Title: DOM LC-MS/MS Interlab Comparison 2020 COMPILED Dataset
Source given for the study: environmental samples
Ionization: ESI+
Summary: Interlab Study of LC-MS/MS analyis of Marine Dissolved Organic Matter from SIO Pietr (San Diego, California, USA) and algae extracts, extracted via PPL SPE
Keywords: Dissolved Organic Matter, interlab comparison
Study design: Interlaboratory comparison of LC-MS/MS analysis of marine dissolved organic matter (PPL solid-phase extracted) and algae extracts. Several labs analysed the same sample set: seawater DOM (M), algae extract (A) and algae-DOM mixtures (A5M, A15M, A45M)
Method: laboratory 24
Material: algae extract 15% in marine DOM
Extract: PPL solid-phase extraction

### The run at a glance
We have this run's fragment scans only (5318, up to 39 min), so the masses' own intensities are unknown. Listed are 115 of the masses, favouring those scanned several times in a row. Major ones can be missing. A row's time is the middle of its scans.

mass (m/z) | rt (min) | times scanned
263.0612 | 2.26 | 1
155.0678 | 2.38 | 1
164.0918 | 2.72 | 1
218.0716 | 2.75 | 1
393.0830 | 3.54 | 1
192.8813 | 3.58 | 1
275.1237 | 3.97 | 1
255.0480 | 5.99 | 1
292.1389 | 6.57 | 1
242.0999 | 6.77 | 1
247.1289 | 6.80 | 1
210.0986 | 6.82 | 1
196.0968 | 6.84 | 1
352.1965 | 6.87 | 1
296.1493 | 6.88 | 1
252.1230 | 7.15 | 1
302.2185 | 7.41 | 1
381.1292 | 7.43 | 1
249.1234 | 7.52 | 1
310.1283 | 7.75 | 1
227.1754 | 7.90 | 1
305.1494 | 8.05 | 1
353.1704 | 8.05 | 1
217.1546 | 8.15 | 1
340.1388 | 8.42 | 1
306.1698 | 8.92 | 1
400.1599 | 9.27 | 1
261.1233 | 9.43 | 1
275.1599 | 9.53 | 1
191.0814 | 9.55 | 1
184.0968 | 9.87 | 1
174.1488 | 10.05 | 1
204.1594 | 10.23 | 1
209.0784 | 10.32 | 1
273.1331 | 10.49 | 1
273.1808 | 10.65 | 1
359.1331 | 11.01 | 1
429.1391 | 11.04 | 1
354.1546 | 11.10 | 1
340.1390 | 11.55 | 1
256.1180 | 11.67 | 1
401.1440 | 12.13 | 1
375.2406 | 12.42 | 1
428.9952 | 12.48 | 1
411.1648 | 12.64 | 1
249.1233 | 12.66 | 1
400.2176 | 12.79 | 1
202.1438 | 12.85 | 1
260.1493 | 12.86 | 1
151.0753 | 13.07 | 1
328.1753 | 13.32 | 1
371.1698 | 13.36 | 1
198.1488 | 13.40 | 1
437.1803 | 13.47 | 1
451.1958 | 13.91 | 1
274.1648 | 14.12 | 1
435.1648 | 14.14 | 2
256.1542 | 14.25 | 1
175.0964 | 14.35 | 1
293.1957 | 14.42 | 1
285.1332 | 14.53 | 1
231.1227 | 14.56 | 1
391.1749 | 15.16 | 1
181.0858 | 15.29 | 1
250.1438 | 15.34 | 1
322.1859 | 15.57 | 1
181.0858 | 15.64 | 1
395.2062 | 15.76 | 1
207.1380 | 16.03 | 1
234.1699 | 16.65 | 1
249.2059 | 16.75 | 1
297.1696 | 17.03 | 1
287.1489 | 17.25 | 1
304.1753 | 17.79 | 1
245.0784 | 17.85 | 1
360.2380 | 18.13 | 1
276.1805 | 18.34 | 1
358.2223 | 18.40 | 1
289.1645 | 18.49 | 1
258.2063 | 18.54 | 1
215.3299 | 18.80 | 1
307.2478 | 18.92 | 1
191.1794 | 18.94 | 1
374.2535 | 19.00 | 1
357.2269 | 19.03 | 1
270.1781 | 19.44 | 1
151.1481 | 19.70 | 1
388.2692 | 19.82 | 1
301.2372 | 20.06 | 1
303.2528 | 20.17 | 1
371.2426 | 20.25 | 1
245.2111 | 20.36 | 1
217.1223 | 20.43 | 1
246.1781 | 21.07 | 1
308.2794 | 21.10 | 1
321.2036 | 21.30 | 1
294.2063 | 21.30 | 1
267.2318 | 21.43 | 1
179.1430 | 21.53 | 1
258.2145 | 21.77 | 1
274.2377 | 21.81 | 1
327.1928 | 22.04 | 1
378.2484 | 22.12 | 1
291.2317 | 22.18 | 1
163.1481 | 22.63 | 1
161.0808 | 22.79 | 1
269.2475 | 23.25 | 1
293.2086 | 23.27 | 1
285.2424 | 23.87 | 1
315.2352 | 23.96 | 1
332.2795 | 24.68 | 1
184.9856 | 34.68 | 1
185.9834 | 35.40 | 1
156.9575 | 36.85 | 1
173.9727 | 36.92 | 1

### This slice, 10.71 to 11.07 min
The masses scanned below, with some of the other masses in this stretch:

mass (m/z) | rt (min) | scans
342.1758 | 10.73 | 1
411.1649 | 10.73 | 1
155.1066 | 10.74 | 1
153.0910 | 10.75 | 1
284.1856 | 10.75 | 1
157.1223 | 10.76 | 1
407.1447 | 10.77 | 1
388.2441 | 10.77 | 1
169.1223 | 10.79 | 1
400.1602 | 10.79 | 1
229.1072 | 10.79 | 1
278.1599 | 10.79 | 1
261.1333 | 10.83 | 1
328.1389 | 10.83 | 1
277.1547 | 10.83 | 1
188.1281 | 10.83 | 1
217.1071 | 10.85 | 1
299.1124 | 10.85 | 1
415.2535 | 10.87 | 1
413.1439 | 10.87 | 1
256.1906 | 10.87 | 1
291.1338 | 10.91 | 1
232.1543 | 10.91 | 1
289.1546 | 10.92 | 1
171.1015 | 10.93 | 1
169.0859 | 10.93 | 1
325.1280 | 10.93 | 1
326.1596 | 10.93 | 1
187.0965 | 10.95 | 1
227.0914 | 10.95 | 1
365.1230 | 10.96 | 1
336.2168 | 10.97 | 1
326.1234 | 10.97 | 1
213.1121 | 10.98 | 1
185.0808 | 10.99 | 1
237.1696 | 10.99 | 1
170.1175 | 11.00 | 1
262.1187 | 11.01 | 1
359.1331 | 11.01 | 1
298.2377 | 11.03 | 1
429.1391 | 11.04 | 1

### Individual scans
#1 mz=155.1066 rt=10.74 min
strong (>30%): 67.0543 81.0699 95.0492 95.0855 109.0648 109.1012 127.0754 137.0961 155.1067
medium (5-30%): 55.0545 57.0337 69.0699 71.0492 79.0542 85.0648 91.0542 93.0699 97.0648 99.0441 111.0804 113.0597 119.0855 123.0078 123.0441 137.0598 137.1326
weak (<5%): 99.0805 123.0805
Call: The ion is C9H15O2+. Confidence 1.00.
Peak assignments: m/z 55.0545 C4H7+; m/z 57.0337 C3H5O+ loss of C6H10O; m/z 67.0543 C5H7+ loss of C4H8O2; m/z 69.0699 C5H9+ loss of C4H6O2; m/z 71.0492 C4H7O+ loss of C5H8O; m/z 79.0542 C6H7+ loss of C3H8O2; m/z 81.0699 C6H9+ loss of C3H6O2; m/z 85.0648 C5H9O+ loss of C4H6O; m/z 91.0542 C7H7+; m/z 93.0699 C7H9+ loss of C2H6O2; m/z 95.0492 C6H7O+ loss of C3H8O; m/z 95.0855 C7H11+ loss of C2H4O2; m/z 97.0648 C6H9O+ loss of C3H6O; m/z 99.0441 C5H7O2+ loss of C4H8; m/z 99.0805 C6H11O+ loss of C3H4O; m/z 109.0648 C7H9O+ loss of C2H6O; m/z 109.1012 C8H13+ loss of CH2O2; m/z 111.0804 C7H11O+ loss of C2H4O; m/z 113.0597 C6H9O2+ loss of C3H6; m/z 119.0855 C9H11+ loss of 2 H2O; m/z 123.0805 C8H11O+ loss of CH4O; m/z 127.0754 C7H11O2+ loss of C2H4; m/z 137.0961 C9H13O+ loss of H2O; m/z 155.1067 precursor

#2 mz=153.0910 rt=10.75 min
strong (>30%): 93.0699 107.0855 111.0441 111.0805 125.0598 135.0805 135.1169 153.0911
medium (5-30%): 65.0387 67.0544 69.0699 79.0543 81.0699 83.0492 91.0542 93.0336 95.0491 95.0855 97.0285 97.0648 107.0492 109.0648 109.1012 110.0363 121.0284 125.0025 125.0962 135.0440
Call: The ion is C9H13O2+. Confidence 1.00.
Peak assignments: m/z 65.0387 C5H5+ loss of C4H8O2; m/z 67.0544 C5H7+ loss of C4H6O2; m/z 69.0699 C5H9+ loss of C4H4O2; m/z 79.0543 C6H7+ loss of C3H6O2; m/z 81.0699 C6H9+ loss of C3H4O2; m/z 83.0492 C5H7O+ loss of C4H6O; m/z 91.0542 C7H7+ loss of C2H6O2; m/z 93.0336 C6H5O+ loss of C3H8O; m/z 93.0699 C7H9+ loss of C2H4O2; m/z 95.0491 C6H7O+ loss of C3H6O; m/z 95.0855 C7H11+ loss of C2H2O2; m/z 97.0285 C5H5O2+ loss of C4H8; m/z 97.0648 C6H9O+ loss of C3H4O; m/z 107.0492 C7H7O+ loss of C2H6O; m/z 107.0855 C8H11+ loss of CH2O2; m/z 109.0648 C7H9O+ loss of C2H4O; m/z 109.1012 C8H13+ loss of CO2; m/z 111.0441 C6H7O2+ loss of C3H6; m/z 111.0805 C7H11O+ loss of C2H2O; m/z 125.0598 C7H9O2+ loss of C2H4; m/z 125.0962 C8H13O+ loss of CO; m/z 135.0805 C9H11O+ loss of H2O; m/z 153.0911 precursor

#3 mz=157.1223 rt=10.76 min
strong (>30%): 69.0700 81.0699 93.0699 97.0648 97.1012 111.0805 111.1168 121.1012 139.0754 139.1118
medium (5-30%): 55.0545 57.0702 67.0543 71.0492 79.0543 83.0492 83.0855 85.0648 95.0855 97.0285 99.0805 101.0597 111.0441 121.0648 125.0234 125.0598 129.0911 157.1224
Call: Likely formula C9H16O2 ([M+H]+, ion C9H17O2+). Confidence 0.94.
Peak assignments: m/z 55.0545 C4H7+; m/z 57.0702 C4H9+; m/z 67.0543 C5H7+ loss of C4H10O2; m/z 69.0700 C5H9+ loss of C4H8O2; m/z 71.0492 C4H7O+ loss of C5H10O; m/z 79.0543 C6H7+; m/z 81.0699 C6H9+ loss of C3H8O2; m/z 83.0492 C5H7O+ loss of C4H10O; m/z 83.0855 C6H11+ loss of C3H6O2; m/z 85.0648 C5H9O+ loss of C4H8O; m/z 93.0699 C7H9+; m/z 95.0855 C7H11+ loss of C2H6O2; m/z 97.0648 C6H9O+ loss of C3H8O; m/z 97.1012 C7H13+ loss of C2H4O2; m/z 99.0805 C6H11O+ loss of C3H6O; m/z 101.0597 C5H9O2+ loss of C4H8; m/z 111.0805 C7H11O+ loss of C2H6O; m/z 111.1168 C8H15+ loss of CH2O2; m/z 121.1012 C9H13+ loss of 2 H2O; m/z 129.0911 C7H13O2+ loss of C2H4; m/z 139.1118 C9H15O+ loss of H2O; m/z 157.1224 precursor
Structure candidates for C9H16O2 [M+H]+, most likely first: Hept-trans-2-en-1-yl acetate, CCCCC=CCOC(C)=O 3%; hex-2-en-1-yl propanoate, CCCC=CCOC(=O)CC 3%; Delta-nonalactone, CCCCC1CCCC(=O)O1 3%; Allyl hexanoate, C=CCOC(=O)CCCCC 3%; not listed 88%

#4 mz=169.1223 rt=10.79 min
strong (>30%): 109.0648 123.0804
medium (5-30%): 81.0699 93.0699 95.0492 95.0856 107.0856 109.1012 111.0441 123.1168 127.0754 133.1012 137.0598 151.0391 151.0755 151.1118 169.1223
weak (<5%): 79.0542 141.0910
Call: The ion is C10H17O2+. Confidence 1.00.
Peak assignments: m/z 79.0542 C6H7+ loss of C4H10O2; m/z 81.0699 C6H9+ loss of C4H8O2; m/z 93.0699 C7H9+ loss of C3H8O2; m/z 95.0492 C6H7O+ loss of C4H10O; m/z 95.0856 C7H11+ loss of C3H6O2; m/z 107.0856 C8H11+ loss of C2H6O2; m/z 109.0648 C7H9O+ loss of C3H8O; m/z 109.1012 C8H13+ loss of C2H4O2; m/z 111.0441 C6H7O2+ loss of C4H10; m/z 123.0804 C8H11O+ loss of C2H6O; m/z 123.1168 C9H15+ loss of CH2O2; m/z 127.0754 C7H11O2+ loss of C3H6; m/z 133.1012 C10H13+ loss of 2 H2O; m/z 141.0910 C8H13O2+ loss of C2H4; m/z 151.1118 C10H15O+ loss of H2O; m/z 169.1223 precursor

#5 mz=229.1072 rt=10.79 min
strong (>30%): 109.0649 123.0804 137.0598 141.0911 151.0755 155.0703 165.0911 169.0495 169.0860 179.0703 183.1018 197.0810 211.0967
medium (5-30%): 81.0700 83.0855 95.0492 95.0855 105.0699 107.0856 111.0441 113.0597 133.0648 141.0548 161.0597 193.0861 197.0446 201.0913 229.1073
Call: Likely formula C11H16O5 ([M+H]+, ion C11H17O5+). Confidence 0.89.
Peak assignments: m/z 81.0700 C6H9+; m/z 83.0855 C6H11+; m/z 95.0492 C6H7O+; m/z 95.0855 C7H11+; m/z 105.0699 C8H9+; m/z 107.0856 C8H11+; m/z 109.0649 C7H9O+; m/z 111.0441 C6H7O2+; m/z 113.0597 C6H9O2+; m/z 123.0804 C8H11O+; m/z 133.0648 C9H9O+; m/z 137.0598 C8H9O2+ loss of C3H8O3; m/z 141.0548 C7H9O3+ loss of C4H8O2; m/z 141.0911 C8H13O2+ loss of C3H4O3; m/z 151.0755 C9H11O2+ loss of C2H6O3; m/z 155.0703 C8H11O3+ loss of C3H6O2; m/z 161.0597 C10H9O2+; m/z 165.0911 C10H13O2+ loss of CH2O2 + H2O; m/z 169.0495 C8H9O4+ loss of C3H8O; m/z 169.0860 C9H13O3+ loss of C2H4O2; m/z 179.0703 C10H11O3+; m/z 183.1018 C10H15O3+ loss of CH2O2; m/z 193.0861 C11H13O3+ loss of 2 H2O; m/z 197.0810 C10H13O4+ loss of CH4O; m/z 211.0967 C11H15O4+ loss of H2O; m/z 229.1073 precursor

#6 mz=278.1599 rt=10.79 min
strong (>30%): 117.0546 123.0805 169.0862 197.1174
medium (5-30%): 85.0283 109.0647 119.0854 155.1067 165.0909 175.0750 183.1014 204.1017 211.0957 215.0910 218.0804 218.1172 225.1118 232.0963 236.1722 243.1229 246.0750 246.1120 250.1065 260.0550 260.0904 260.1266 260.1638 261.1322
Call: Likely formula C12H20O6 ([M+NH4]+, ion C12H24NO6+). Confidence 0.94.
Peak assignments: m/z 85.0283 C4H5O2+; m/z 109.0647 C7H9O+; m/z 117.0546 C5H9O3+; m/z 119.0854 C9H11+; m/z 123.0805 C8H11O+; m/z 155.1067 C9H15O2+; m/z 165.0909 C10H13O2+; m/z 169.0862 C9H13O3+; m/z 175.0750 C11H11O2+; m/z 183.1014 C10H15O3+; m/z 197.1174 C11H17O3+; m/z 211.0957 C11H15O4+; m/z 215.0910 C10H15O5+; m/z 225.1118 C12H17O4+ loss of 2 H2O + NH3; m/z 243.1229 C12H19O5+ loss of H2O + NH3

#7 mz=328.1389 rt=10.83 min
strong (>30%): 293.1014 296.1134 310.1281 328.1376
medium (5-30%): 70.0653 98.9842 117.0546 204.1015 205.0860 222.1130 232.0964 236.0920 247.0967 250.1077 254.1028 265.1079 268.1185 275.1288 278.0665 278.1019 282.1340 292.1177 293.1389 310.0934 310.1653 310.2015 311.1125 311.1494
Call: Likely formula C15H21NO7 ([M+H]+, ion C15H22NO7+). Confidence 0.72.
Peak assignments: m/z 70.0653 C4H8N+; m/z 117.0546 C5H9O3+; m/z 204.1015 C12H14NO2+; m/z 205.0860 C12H13O3+; m/z 222.1130 C12H16NO3+; m/z 232.0964 C13H14NO3+; m/z 236.0920 C12H14NO4+ loss of C3H8O3; m/z 247.0967 C14H15O4+; m/z 250.1077 C13H16NO4+ loss of C2H6O3; m/z 254.1028 C12H16NO5+ loss of C3H6O2; m/z 265.1079 C14H17O5+ loss of CH5NO2; m/z 268.1185 C13H18NO5+ loss of C2H4O2; m/z 278.1019 C14H16NO5+; m/z 282.1340 C14H20NO5+ loss of CH2O2; m/z 292.1177 C15H18NO5+ loss of 2 H2O; m/z 293.1014 C15H17O6+ loss of H2O + NH3; m/z 296.1134 C14H18NO6+ loss of CH4O; m/z 310.1281 C15H20NO6+ loss of H2O; m/z 311.1125 C15H19O7+ loss of NH3; m/z 328.1376 precursor

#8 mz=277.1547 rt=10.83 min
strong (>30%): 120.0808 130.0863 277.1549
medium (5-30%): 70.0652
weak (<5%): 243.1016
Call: The ion is C15H21N2O3+. Confidence 0.99. Likely class: Carboxylic acids and derivatives.
Peak assignments: m/z 70.0652 C4H8N+; m/z 120.0808 C8H10N+; m/z 130.0863 C6H12NO2+; m/z 277.1549 precursor

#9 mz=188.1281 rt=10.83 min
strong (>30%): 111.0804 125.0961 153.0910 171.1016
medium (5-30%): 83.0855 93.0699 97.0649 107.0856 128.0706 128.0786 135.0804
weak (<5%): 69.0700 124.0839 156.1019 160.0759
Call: The ion is C9H18NO3+. Confidence 1.00.
Peak assignments: m/z 69.0700 C5H9+; m/z 83.0855 C6H11+; m/z 93.0699 C7H9+; m/z 97.0649 C6H9O+ loss of C3H9NO2; m/z 107.0856 C8H11+; m/z 111.0804 C7H11O+ loss of C2H7NO2; m/z 125.0961 C8H13O+ loss of CH5NO2; m/z 135.0804 C9H11O+ loss of 2 H2O + NH3; m/z 153.0910 C9H13O2+ loss of H2O + NH3; m/z 156.1019 C8H14NO2+ loss of CH4O; m/z 171.1016 C9H15O3+ loss of NH3

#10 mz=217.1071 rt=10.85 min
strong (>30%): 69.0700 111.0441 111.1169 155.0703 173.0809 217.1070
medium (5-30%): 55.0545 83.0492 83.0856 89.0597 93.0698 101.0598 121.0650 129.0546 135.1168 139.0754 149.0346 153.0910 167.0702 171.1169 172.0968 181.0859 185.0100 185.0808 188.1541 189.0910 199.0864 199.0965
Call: Likely formula C10H16O5 ([M+H]+, ion C10H17O5+). Confidence 0.78.
Peak assignments: m/z 55.0545 C4H7+; m/z 69.0700 C5H9+; m/z 83.0492 C5H7O+; m/z 83.0856 C6H11+; m/z 89.0597 C4H9O2+; m/z 93.0698 C7H9+; m/z 101.0598 C5H9O2+; m/z 111.0441 C6H7O2+; m/z 111.1169 C8H15+; m/z 121.0650 C8H9O+; m/z 129.0546 C6H9O3+ loss of C4H8O2; m/z 139.0754 C8H11O2+ loss of C2H6O3; m/z 153.0910 C9H13O2+ loss of CH2O2 + H2O; m/z 155.0703 C8H11O3+ loss of C2H6O2; m/z 167.0702 C9H11O3+; m/z 173.0809 C8H13O4+ loss of C2H4O; m/z 181.0859 C10H13O3+ loss of 2 H2O; m/z 185.0808 C9H13O4+ loss of CH4O; m/z 199.0965 C10H15O4+ loss of H2O; m/z 217.1070 precursor
Structure candidates, most likely first: Lactone G (AA-DEG), O=C1CCCCC(=O)OCCOCCO1 as [M+H]+ 31%; bis(2-hydroxyethyl) hexanedioate, O=C(CCCCC(=O)OCCO)OCCO as [M+H-H2O]+ 8%; not listed 61%

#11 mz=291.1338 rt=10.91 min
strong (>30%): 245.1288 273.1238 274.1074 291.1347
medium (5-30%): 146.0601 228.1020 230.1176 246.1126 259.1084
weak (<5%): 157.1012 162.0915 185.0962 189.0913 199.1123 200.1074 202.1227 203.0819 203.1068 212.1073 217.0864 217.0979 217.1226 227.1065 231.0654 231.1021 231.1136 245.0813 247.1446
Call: The ion is C15H19N2O4+. Confidence 0.99.
Peak assignments: m/z 146.0601 C9H8NO+; m/z 157.1012 C12H13+; m/z 162.0915 C10H12NO+; m/z 185.0962 C13H13O+; m/z 189.0913 C12H13O2+; m/z 199.1123 C14H15O+ loss of CH4N2O3; m/z 200.1074 C13H14NO+ loss of C2H5NO3; m/z 202.1227 C13H16NO+ loss of C2H3NO3; m/z 203.0819 C11H11N2O2+ loss of C4H8O2; m/z 203.1068 C13H15O2+ loss of C2H4N2O2; m/z 212.1073 C14H14NO+ loss of CH5NO3; m/z 217.0864 C13H13O3+ loss of C2H6N2O; m/z 217.0979 C12H13N2O2+ loss of C3H6O2; m/z 217.1226 C14H17O2+ loss of CH2N2O2; m/z 228.1020 C14H14NO2+ loss of CH5NO2; m/z 230.1176 C14H16NO2+ loss of CH3NO2; m/z 231.0654 C13H11O4+ loss of C2H8N2; m/z 231.1021 C14H15O3+ loss of CH4N2O; m/z 231.1136 C13H15N2O2+ loss of C2H4O2; m/z 245.0813 C14H13O4+ loss of CH6N2; m/z 245.1288 C14H17N2O2+ loss of CH2O2; m/z 246.1126 C14H16NO3+ loss of CH3NO; m/z 247.1446 C14H19N2O2+ loss of CO2; m/z 259.1084 C14H15N2O3+ loss of CH4O; m/z 273.1238 C15H17N2O3+ loss of H2O; m/z 274.1074 C15H16NO4+ loss of NH3; m/z 291.1347 precursor

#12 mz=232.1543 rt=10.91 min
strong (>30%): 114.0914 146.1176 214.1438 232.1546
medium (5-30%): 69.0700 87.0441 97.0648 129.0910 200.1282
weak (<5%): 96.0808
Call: The ion is C11H22NO4+. Confidence 1.00.
Peak assignments: m/z 69.0700 C5H9+; m/z 87.0441 C4H7O2+; m/z 96.0808 C6H10N+; m/z 97.0648 C6H9O+; m/z 114.0914 C6H12NO+; m/z 129.0910 C7H13O2+; m/z 146.1176 C7H16NO2+ loss of C4H6O2; m/z 200.1282 C10H18NO3+ loss of CH4O; m/z 214.1438 C11H20NO3+ loss of H2O; m/z 232.1546 precursor

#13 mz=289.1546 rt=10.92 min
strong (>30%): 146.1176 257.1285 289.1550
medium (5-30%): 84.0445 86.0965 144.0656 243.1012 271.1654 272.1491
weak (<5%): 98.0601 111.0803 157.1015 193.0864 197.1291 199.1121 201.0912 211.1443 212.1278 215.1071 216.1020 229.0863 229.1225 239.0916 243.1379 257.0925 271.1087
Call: Likely formula C16H20N2O3 ([M+H]+, ion C16H21N2O3+). Confidence 0.77.
Peak assignments: m/z 84.0445 C4H6NO+; m/z 86.0965 C5H12N+; m/z 98.0601 C5H8NO+; m/z 111.0803 C7H11O+; m/z 144.0656 C6H10NO3+; m/z 146.1176 C7H16NO2+; m/z 157.1015 C12H13+; m/z 193.0864 C11H13O3+ loss of C5H8N2; m/z 197.1291 C10H17N2O2+ loss of C6H4O; m/z 199.1121 C14H15O+ loss of C2H6N2O2; m/z 201.0912 C13H13O2+ loss of C3H8N2O; m/z 212.1278 C11H18NO3+ loss of C5H3N; m/z 215.1071 C14H15O2+ loss of C2H6N2O; m/z 216.1020 C13H14NO2+ loss of C3H7NO; m/z 229.0863 C14H13O3+ loss of C2H8N2; m/z 229.1225 C15H17O2+ loss of CH4N2O; m/z 243.1012 C15H15O3+ loss of CH6N2; m/z 257.1285 C15H17N2O2+ loss of CH4O; m/z 289.1550 precursor

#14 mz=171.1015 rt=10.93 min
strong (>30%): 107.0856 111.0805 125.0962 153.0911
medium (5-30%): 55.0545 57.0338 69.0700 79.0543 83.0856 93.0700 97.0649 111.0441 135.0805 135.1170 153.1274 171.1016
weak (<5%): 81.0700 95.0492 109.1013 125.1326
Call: The ion is C9H15O3+. Confidence 1.00.
Peak assignments: m/z 55.0545 C4H7+; m/z 57.0338 C3H5O+; m/z 69.0700 C5H9+; m/z 79.0543 C6H7+ loss of C3H8O3; m/z 81.0700 C6H9+ loss of C3H6O3; m/z 83.0856 C6H11+ loss of C3H4O3; m/z 93.0700 C7H9+ loss of C2H6O3; m/z 95.0492 C6H7O+ loss of C3H8O2; m/z 97.0649 C6H9O+ loss of C3H6O2; m/z 107.0856 C8H11+ loss of CH2O2 + H2O; m/z 109.1013 C8H13+ loss of CH2O3; m/z 111.0441 C6H7O2+ loss of C3H8O; m/z 111.0805 C7H11O+ loss of C2H4O2; m/z 125.0962 C8H13O+ loss of CH2O2; m/z 135.0805 C9H11O+ loss of 2 H2O; m/z 153.0911 C9H13O2+ loss of H2O; m/z 171.1016 precursor

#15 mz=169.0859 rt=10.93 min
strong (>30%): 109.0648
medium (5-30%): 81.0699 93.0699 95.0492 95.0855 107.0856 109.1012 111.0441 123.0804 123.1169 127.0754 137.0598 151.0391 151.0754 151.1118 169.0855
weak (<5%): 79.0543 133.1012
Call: The ion is C9H13O3+. Confidence 1.00.
Peak assignments: m/z 79.0543 C6H7+ loss of C3H6O3; m/z 81.0699 C6H9+ loss of C3H4O3; m/z 93.0699 C7H9+ loss of C2H4O3; m/z 95.0492 C6H7O+ loss of C3H6O2; m/z 95.0855 C7H11+ loss of C2H2O3; m/z 107.0856 C8H11+ loss of CH2O3; m/z 109.0648 C7H9O+ loss of C2H4O2; m/z 111.0441 C6H7O2+ loss of C3H6O; m/z 123.0804 C8H11O+ loss of CH2O2; m/z 127.0754 C7H11O2+ loss of C2H2O; m/z 137.0598 C8H9O2+ loss of CH4O; m/z 151.0754 C9H11O2+ loss of H2O; m/z 169.0855 precursor

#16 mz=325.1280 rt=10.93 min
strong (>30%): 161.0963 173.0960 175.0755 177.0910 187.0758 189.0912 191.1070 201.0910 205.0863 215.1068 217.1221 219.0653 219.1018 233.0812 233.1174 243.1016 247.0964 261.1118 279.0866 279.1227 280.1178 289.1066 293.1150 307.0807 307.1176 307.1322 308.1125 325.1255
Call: Likely formula C16H20O7 ([M+H]+, ion C16H21O7+). Confidence 0.89.
Peak assignments: m/z 161.0963 C11H13O+; m/z 173.0960 C12H13O+; m/z 175.0755 C11H11O2+; m/z 177.0910 C11H13O2+; m/z 187.0758 C12H11O2+; m/z 189.0912 C12H13O2+; m/z 191.1070 C12H15O2+; m/z 201.0910 C13H13O2+; m/z 205.0863 C12H13O3+; m/z 215.1068 C14H15O2+; m/z 217.1221 C14H17O2+; m/z 219.0653 C12H11O4+; m/z 219.1018 C13H15O3+; m/z 233.0812 C13H13O4+ loss of C3H8O3; m/z 233.1174 C14H17O3+ loss of C2H4O4; m/z 243.1016 C15H15O3+; m/z 247.0964 C14H15O4+ loss of C2H6O3; m/z 261.1118 C15H17O4+ loss of CH2O2 + H2O; m/z 279.0866 C14H15O6+ loss of C2H6O; m/z 279.1227 C15H19O5+ loss of CH2O2; m/z 289.1066 C16H17O5+ loss of 2 H2O; m/z 307.1176 C16H19O6+ loss of H2O; m/z 325.1255 precursor

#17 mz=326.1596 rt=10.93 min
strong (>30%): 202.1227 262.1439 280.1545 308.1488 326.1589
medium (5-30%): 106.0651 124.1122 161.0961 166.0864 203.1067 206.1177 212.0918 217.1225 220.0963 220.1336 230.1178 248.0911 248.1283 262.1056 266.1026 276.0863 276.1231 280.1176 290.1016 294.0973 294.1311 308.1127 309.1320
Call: Likely formula C16H23NO6 ([M+H]+, ion C16H24NO6+). Confidence 0.90.
Peak assignments: m/z 106.0651 C7H8N+; m/z 124.1122 C8H14N+; m/z 161.0961 C11H13O+; m/z 166.0864 C9H12NO2+; m/z 202.1227 C13H16NO+; m/z 203.1067 C13H15O2+; m/z 206.1177 C12H16NO2+; m/z 212.0918 C10H14NO4+; m/z 217.1225 C14H17O2+; m/z 220.0963 C12H14NO3+; m/z 220.1336 C13H18NO2+; m/z 230.1178 C14H16NO2+; m/z 248.0911 C13H14NO4+; m/z 248.1283 C14H18NO3+ loss of C2H6O3; m/z 262.1439 C15H20NO3+ loss of CH2O2 + H2O; m/z 266.1026 C13H16NO5+ loss of C3H8O; m/z 276.1231 C15H18NO4+; m/z 280.1176 C14H18NO5+ loss of C2H6O; m/z 280.1545 C15H22NO4+ loss of CH2O2; m/z 308.1488 C16H22NO5+ loss of H2O; m/z 326.1589 precursor
Structure candidates for C16H23NO6 [M+H]+, most likely first: COC(=O)CC1C(C(C)=CC=CC(C)C(=O)O)CNC1C(=O)O (in silico) 9%; CC(=CC=CC(C)(C)C(=O)O)C1CNC(C(=O)O)C1CC(=O)O 6%; COC(=O)C(C)C=CC=C(C)C1CNC(C(=O)O)C1CC(=O)O (in silico) 3%; not listed 82%

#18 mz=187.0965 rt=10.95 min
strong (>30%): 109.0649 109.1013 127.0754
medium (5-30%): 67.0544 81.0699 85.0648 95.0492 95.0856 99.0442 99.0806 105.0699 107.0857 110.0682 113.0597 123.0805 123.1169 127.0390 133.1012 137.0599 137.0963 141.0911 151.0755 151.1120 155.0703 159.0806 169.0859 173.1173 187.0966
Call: The ion is C9H15O4+. Confidence 1.00.
Peak assignments: m/z 67.0544 C5H7+; m/z 81.0699 C6H9+; m/z 85.0648 C5H9O+; m/z 95.0492 C6H7O+ loss of C3H8O3; m/z 95.0856 C7H11+ loss of C2H4O4; m/z 99.0442 C5H7O2+ loss of C4H8O2; m/z 99.0806 C6H11O+ loss of C3H4O3; m/z 105.0699 C8H9+; m/z 107.0857 C8H11+ loss of CH4O4; m/z 109.0649 C7H9O+ loss of C2H6O3; m/z 109.1013 C8H13+ loss of CH2O4; m/z 113.0597 C6H9O2+ loss of C3H6O2; m/z 123.0805 C8H11O+ loss of CH2O2 + H2O; m/z 127.0390 C6H7O3+ loss of C3H8O; m/z 127.0754 C7H11O2+ loss of C2H4O2; m/z 137.0599 C8H9O2+; m/z 141.0911 C8H13O2+ loss of CH2O2; m/z 151.0755 C9H11O2+ loss of 2 H2O; m/z 155.0703 C8H11O3+ loss of CH4O; m/z 169.0859 C9H13O3+ loss of H2O; m/z 187.0966 precursor

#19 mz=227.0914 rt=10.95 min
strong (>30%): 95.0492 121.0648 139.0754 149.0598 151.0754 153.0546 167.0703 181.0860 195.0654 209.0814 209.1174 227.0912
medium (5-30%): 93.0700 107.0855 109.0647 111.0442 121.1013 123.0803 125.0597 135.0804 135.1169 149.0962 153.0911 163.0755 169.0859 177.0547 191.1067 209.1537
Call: The ion is C11H15O5+. Confidence 1.00.
Peak assignments: m/z 93.0700 C7H9+; m/z 95.0492 C6H7O+; m/z 107.0855 C8H11+; m/z 109.0647 C7H9O+; m/z 111.0442 C6H7O2+; m/z 121.0648 C8H9O+; m/z 121.1013 C9H13+; m/z 123.0803 C8H11O+; m/z 125.0597 C7H9O2+; m/z 135.0804 C9H11O+ loss of C2H4O4; m/z 139.0754 C8H11O2+ loss of C3H4O3; m/z 149.0598 C9H9O2+ loss of C2H6O3; m/z 149.0962 C10H13O+ loss of CH2O4; m/z 151.0754 C9H11O2+ loss of C2H4O3; m/z 153.0546 C8H9O3+ loss of C3H6O2; m/z 153.0911 C9H13O2+ loss of C2H2O3; m/z 163.0755 C10H11O2+ loss of CH2O2 + H2O; m/z 167.0703 C9H11O3+ loss of C2H4O2; m/z 169.0859 C9H13O3+ loss of C2H2O2; m/z 177.0547 C10H9O3+; m/z 181.0860 C10H13O3+ loss of CH2O2; m/z 195.0654 C10H11O4+ loss of CH4O; m/z 209.0814 C11H13O4+ loss of H2O; m/z 227.0912 precursor

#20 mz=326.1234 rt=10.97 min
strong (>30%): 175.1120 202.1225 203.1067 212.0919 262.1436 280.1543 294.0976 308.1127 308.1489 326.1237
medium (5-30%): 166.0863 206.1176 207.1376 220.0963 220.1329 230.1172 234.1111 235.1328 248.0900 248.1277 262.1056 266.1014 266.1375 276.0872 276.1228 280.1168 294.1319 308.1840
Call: The ion is C15H20NO7+. Confidence 0.96.
Peak assignments: m/z 166.0863 C9H12NO2+; m/z 175.1120 C12H15O+; m/z 202.1225 C13H16NO+; m/z 203.1067 C13H15O2+; m/z 206.1176 C12H16NO2+; m/z 207.1376 C13H19O2+; m/z 212.0919 C10H14NO4+; m/z 220.0963 C12H14NO3+; m/z 220.1329 C13H18NO2+; m/z 230.1172 C14H16NO2+ loss of CH4O5; m/z 235.1328 C14H19O3+ loss of CHNO4; m/z 248.1277 C14H18NO3+ loss of CH2O4; m/z 276.0872 C14H14NO5+; m/z 294.0976 C14H16NO6+ loss of CH4O; m/z 308.1127 C15H18NO6+ loss of H2O; m/z 326.1237 precursor

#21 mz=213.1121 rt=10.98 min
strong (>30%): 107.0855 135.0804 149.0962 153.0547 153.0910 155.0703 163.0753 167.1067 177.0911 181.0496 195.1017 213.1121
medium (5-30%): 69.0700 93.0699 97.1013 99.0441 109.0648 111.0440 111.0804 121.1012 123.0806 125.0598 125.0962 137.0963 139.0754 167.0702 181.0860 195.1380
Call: The ion is C11H17O4+. Confidence 1.00.
Peak assignments: m/z 69.0700 C5H9+; m/z 93.0699 C7H9+; m/z 97.1013 C7H13+; m/z 99.0441 C5H7O2+; m/z 107.0855 C8H11+; m/z 109.0648 C7H9O+; m/z 111.0440 C6H7O2+; m/z 111.0804 C7H11O+; m/z 121.1012 C9H13+ loss of C2H4O4; m/z 123.0806 C8H11O+ loss of C3H6O3; m/z 125.0598 C7H9O2+ loss of C4H8O2; m/z 125.0962 C8H13O+ loss of C3H4O3; m/z 135.0804 C9H11O+ loss of C2H6O3; m/z 137.0963 C9H13O+ loss of C2H4O3; m/z 139.0754 C8H11O2+ loss of C3H6O2; m/z 149.0962 C10H13O+ loss of CH2O2 + H2O; m/z 153.0547 C8H9O3+ loss of C3H8O; m/z 153.0910 C9H13O2+ loss of C2H4O2; m/z 155.0703 C8H11O3+ loss of C3H6O; m/z 163.0753 C10H11O2+; m/z 167.0702 C9H11O3+ loss of C2H6O; m/z 167.1067 C10H15O2+ loss of CH2O2; m/z 177.0911 C11H13O2+ loss of 2 H2O; m/z 181.0860 C10H13O3+ loss of CH4O; m/z 195.1017 C11H15O3+ loss of H2O; m/z 213.1121 precursor

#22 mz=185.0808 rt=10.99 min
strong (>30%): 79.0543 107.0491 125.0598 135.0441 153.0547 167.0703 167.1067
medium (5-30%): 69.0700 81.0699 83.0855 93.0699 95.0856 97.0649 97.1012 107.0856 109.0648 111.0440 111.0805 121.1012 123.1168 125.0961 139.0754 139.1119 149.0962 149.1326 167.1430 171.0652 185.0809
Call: The ion is C9H13O4+. Confidence 1.00.
Peak assignments: m/z 69.0700 C5H9+; m/z 79.0543 C6H7+; m/z 81.0699 C6H9+; m/z 83.0855 C6H11+; m/z 93.0699 C7H9+ loss of C2H4O4; m/z 95.0856 C7H11+ loss of C2H2O4; m/z 97.0649 C6H9O+ loss of C3H4O3; m/z 97.1012 C7H13+ loss of C2O4; m/z 107.0491 C7H7O+ loss of C2H6O3; m/z 107.0856 C8H11+ loss of CH2O4; m/z 109.0648 C7H9O+ loss of C2H4O3; m/z 111.0440 C6H7O2+ loss of C3H6O2; m/z 111.0805 C7H11O+ loss of C2H2O3; m/z 125.0598 C7H9O2+ loss of C2H4O2; m/z 135.0441 C8H7O2+; m/z 139.0754 C8H11O2+ loss of CH2O2; m/z 153.0547 C8H9O3+ loss of CH4O; m/z 167.0703 C9H11O3+ loss of H2O; m/z 171.0652 C8H11O4+ loss of CH2; m/z 185.0809 precursor

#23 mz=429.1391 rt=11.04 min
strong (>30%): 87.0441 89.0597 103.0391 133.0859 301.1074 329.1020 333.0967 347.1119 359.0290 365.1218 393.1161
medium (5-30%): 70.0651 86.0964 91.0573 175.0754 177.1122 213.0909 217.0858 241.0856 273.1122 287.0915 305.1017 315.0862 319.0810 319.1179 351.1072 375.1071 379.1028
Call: Precursor loses 3 H2O to 375.1071. By mass alone: 133.0859 C6H13O3+, 103.0391 C4H7O3+, 89.0597 C4H9O2+, 87.0441 C4H7O2+, 86.0964 C5H12N+, 70.0651 C4H8N+. Possible markers: 133.0859 (polyethylene glycol unit), 89.0597 (polyethylene glycol unit), 86.0964 (leucine or isoleucine immonium). No formula scored well. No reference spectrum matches.

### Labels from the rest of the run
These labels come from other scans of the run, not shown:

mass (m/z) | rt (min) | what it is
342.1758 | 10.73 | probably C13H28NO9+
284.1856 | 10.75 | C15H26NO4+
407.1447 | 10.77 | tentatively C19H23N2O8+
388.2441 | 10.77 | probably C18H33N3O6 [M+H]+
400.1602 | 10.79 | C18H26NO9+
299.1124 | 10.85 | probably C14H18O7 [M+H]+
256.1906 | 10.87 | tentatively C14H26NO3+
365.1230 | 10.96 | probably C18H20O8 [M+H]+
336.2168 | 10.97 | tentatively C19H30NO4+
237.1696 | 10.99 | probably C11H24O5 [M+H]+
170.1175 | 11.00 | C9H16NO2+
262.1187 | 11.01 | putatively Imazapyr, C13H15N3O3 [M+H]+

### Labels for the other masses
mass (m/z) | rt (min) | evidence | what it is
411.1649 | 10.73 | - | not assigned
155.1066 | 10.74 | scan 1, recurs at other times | C9H15O2+ (perhaps background, or a peak's tail)
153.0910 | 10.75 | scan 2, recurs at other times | C9H13O2+ (perhaps background, or a peak's tail)
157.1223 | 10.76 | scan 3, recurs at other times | probably C9H16O2 [M+H]+ (perhaps background, or a peak's tail)
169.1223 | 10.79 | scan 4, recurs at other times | C10H17O2+ (perhaps background, or a peak's tail)
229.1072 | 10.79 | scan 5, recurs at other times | probably C11H16O5 [M+H]+ (perhaps background, or a peak's tail)
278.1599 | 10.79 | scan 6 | probably C12H20O6 [M+NH4]+
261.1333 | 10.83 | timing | probably [M+H]+ of the molecule that gives 278.1599 (C12H20O6)
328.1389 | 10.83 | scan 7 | probably C15H21NO7 [M+H]+
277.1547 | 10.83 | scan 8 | C15H21N2O3+
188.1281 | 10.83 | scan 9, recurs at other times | C9H18NO3+ (perhaps background, or a peak's tail)
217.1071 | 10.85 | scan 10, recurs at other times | probably C10H16O5 [M+H]+ (perhaps background, or a peak's tail)
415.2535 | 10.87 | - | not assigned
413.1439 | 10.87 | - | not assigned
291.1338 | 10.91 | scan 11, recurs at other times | C15H19N2O4+ (perhaps background, or a peak's tail)
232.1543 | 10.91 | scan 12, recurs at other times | C11H22NO4+ (perhaps background, or a peak's tail)
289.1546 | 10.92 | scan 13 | probably C16H20N2O3 [M+H]+
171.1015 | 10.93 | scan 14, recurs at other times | C9H15O3+ (perhaps background, or a peak's tail)
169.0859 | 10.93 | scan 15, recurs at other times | C9H13O3+ (perhaps background, or a peak's tail)
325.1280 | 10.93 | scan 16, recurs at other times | probably C16H20O7 [M+H]+ (perhaps background, or a peak's tail)
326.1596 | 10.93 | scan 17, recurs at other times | probably C16H23NO6 [M+H]+ (perhaps background, or a peak's tail)
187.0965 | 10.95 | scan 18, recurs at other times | C9H15O4+ (perhaps background, or a peak's tail)
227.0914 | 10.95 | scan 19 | C11H15O5+
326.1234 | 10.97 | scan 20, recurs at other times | C15H20NO7+ (perhaps background, or a peak's tail)
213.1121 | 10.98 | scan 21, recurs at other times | C11H17O4+ (perhaps background, or a peak's tail)
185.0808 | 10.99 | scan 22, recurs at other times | C9H13O4+ (perhaps background, or a peak's tail)
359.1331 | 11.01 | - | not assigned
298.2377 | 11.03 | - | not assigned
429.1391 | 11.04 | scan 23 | not assigned

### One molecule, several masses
- At 10.79 min, 2 masses probably come from one molecule, C12H20O6: 278.1599 [M+NH4]+ and 261.1333 [M+H]+.